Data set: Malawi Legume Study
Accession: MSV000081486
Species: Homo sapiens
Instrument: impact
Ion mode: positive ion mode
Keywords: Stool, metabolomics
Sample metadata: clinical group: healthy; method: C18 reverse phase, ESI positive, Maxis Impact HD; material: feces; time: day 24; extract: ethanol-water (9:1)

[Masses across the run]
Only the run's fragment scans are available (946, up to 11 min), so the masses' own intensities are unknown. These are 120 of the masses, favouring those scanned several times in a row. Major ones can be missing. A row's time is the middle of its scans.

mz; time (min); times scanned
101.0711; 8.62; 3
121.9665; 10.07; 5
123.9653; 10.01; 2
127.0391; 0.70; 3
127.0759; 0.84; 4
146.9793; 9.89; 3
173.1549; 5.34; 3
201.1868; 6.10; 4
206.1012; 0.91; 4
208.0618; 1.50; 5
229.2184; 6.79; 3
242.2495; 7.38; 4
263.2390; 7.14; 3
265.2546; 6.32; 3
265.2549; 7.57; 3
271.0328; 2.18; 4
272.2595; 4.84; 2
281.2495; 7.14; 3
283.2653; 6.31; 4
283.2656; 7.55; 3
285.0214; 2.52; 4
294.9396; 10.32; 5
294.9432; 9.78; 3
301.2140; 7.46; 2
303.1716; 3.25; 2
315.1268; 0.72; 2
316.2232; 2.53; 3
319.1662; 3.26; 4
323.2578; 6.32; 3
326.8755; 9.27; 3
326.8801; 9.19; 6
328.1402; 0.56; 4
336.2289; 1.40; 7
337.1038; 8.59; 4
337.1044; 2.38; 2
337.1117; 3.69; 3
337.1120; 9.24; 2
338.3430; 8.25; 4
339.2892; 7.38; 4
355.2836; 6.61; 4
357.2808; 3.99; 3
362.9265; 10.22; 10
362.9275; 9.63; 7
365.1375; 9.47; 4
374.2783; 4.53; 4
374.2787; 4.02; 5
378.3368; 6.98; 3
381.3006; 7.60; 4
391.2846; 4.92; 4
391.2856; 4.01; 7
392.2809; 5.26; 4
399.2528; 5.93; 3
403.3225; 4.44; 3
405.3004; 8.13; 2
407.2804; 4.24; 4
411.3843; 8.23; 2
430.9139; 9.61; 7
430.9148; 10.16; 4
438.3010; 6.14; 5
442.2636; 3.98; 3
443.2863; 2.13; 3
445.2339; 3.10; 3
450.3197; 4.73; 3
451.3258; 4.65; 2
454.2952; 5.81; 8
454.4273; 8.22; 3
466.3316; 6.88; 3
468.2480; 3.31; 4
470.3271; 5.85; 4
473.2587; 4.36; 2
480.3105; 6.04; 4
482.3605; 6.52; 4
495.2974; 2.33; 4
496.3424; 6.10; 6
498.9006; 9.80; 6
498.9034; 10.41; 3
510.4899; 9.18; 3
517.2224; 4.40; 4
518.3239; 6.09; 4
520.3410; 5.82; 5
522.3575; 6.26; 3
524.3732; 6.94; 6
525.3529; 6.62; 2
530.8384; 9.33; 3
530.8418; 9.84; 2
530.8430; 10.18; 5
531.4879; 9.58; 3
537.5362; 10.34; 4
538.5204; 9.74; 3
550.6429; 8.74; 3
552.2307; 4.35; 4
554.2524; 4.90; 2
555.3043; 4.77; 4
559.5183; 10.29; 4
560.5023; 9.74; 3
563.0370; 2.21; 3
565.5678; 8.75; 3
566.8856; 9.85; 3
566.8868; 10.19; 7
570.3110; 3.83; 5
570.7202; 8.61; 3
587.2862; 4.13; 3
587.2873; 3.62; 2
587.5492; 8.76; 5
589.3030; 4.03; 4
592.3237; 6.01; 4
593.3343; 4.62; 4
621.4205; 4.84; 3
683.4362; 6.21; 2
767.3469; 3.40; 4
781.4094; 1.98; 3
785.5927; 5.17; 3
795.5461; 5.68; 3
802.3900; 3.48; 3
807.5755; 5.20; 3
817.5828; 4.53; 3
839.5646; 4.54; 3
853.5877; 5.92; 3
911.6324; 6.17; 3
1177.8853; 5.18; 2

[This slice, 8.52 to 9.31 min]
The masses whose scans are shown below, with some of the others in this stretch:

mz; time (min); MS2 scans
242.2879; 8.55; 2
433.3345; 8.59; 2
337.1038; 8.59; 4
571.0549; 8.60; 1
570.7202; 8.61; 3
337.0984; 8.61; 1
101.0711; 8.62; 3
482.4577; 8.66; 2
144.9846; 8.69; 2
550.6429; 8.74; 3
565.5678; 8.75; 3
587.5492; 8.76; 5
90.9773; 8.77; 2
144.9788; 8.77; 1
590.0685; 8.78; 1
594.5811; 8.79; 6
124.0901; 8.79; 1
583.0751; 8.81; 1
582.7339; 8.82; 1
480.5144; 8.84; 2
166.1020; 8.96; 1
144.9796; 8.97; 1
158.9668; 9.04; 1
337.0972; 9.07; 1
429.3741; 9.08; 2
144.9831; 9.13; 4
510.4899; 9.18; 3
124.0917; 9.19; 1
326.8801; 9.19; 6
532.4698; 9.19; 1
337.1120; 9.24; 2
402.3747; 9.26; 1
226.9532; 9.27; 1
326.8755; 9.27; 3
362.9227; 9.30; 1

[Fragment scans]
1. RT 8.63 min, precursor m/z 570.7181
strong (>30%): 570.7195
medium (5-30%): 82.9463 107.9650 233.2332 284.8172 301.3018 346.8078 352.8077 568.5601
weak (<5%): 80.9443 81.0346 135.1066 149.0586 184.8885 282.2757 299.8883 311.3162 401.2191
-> Fragments with one fitting formula: 81.0346 C5H5O+.

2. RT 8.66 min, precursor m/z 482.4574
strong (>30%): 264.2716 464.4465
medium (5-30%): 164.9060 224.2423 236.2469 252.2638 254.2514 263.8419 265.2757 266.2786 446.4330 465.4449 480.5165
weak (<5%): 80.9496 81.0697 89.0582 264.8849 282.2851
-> Best ion formula, uncertain: C30H60NO3+. This ion alone may not settle the call. Some main peaks are unassigned, so the spectrum may be mixed.

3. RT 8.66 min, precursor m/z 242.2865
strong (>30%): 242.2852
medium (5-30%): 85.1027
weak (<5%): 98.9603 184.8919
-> Best ion formula, uncertain: C16H36N+. A better scan would help confirm this.

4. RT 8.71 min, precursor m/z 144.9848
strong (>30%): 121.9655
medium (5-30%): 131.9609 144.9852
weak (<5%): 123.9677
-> Best ion formula, uncertain: C5H2N2NaS+. Some main peaks are unassigned, so the spectrum may be mixed.

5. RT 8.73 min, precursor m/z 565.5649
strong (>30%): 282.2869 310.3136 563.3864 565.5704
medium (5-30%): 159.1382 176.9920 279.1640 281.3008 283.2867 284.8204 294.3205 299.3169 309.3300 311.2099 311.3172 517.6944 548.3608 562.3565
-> Composition C36H73N2O2+; not identified further. A better scan would help confirm this. Some main peaks are unassigned, so the spectrum may be mixed.

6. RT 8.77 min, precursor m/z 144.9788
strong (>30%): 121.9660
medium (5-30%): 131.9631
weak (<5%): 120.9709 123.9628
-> Likely inorganic or metal-containing ion. Estimated probability 0.80.

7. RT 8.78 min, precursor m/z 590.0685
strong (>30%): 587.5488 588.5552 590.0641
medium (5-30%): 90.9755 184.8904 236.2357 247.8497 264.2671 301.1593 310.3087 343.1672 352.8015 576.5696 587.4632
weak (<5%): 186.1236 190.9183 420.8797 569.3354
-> Likely inorganic or metal-containing ion. A better scan would help confirm this. Estimated probability 0.78.

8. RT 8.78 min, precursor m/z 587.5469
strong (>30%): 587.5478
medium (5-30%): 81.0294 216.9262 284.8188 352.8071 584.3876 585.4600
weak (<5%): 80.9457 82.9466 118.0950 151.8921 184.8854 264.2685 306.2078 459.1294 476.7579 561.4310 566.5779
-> Best ion formula, uncertain: C36H72N2NaO2+. This ion alone may not settle the call.

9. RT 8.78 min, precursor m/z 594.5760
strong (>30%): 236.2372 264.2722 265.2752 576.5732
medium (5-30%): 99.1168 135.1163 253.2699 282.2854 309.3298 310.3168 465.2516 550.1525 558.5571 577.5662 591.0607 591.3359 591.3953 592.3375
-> Losses from the precursor: 2 H2O to 558.5571. Fragments with one fitting formula: 99.1168 C7H15+.

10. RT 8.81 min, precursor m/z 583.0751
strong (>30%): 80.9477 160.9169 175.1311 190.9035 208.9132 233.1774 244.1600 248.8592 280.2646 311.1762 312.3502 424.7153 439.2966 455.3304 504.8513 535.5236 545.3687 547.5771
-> Likely inorganic or metal-containing ion. A better scan would help confirm this. Estimated probability 0.73.

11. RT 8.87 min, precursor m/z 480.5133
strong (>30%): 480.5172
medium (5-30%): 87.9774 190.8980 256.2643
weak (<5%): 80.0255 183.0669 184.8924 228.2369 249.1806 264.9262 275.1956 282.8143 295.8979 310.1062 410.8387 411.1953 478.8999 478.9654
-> Best ion formula, uncertain: C32H66NO+. A better scan would help confirm this.

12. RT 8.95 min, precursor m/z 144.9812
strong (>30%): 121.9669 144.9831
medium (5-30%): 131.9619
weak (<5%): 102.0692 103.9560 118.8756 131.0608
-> Likely inorganic or metal-containing ion. Estimated probability 0.80.

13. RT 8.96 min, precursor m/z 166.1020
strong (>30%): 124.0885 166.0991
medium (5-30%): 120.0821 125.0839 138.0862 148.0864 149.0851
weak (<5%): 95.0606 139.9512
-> Unknown.

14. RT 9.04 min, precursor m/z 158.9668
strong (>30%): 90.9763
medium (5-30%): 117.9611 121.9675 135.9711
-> Likely salt cluster ion. Estimated probability 0.80.

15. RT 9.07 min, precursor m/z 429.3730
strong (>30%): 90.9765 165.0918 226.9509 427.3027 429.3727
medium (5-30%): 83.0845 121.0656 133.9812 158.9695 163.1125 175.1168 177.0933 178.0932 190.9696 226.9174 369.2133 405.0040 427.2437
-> Best ion formula, uncertain: C29H49O2+. Some main peaks are unassigned, so the spectrum may be mixed.

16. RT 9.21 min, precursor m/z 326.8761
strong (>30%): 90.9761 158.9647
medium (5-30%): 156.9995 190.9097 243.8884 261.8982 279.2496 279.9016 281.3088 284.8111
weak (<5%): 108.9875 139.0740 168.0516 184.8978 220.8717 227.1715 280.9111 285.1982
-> Reads as salt cluster ion (C2H6O6Cl2Na4K+). A better scan would help confirm this. Estimated probability 0.94.

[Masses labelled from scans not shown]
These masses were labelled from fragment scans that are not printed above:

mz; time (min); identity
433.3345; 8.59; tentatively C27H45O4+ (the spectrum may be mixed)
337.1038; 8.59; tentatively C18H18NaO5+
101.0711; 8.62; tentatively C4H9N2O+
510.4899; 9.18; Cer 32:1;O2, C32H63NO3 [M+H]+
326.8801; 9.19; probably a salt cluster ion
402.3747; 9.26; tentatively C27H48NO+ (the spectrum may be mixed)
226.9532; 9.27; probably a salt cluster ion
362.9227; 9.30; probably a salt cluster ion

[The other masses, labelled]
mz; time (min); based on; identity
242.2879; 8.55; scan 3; tentatively C16H36N+
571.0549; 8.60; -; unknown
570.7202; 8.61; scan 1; unknown
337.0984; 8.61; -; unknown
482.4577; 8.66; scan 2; tentatively C30H60NO3+ (the spectrum may be mixed)
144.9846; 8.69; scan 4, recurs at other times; tentatively C5H2N2NaS+ (the spectrum may be mixed) (perhaps background, or a peak's tail)
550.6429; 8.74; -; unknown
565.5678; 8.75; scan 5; probably C36H73N2O2+ (the spectrum may be mixed)
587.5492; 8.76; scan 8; tentatively C36H72N2NaO2+
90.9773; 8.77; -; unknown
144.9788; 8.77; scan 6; probably an inorganic or metal-containing ion
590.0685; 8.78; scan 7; probably an inorganic or metal-containing ion
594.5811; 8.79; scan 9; unknown
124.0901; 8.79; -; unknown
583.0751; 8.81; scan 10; probably an inorganic or metal-containing ion
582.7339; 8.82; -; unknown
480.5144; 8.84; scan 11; tentatively C32H66NO+
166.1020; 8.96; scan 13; unknown
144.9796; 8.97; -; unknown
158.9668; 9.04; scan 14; probably a salt cluster ion
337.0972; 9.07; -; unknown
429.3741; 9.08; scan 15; tentatively C29H49O2+ (the spectrum may be mixed)
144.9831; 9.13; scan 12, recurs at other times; probably an inorganic or metal-containing ion (perhaps background, or a peak's tail)
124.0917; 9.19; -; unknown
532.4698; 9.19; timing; probably [M+Na]+ of the molecule that gives 510.4899 (Cer 32:1;O2)
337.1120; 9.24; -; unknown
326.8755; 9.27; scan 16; probably a salt cluster ion

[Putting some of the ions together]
- At 9.18 min, 2 masses probably come from one molecule, Cer 32:1;O2 (C32H63NO3): 510.4899 [M+H]+ and 532.4698 [M+Na]+.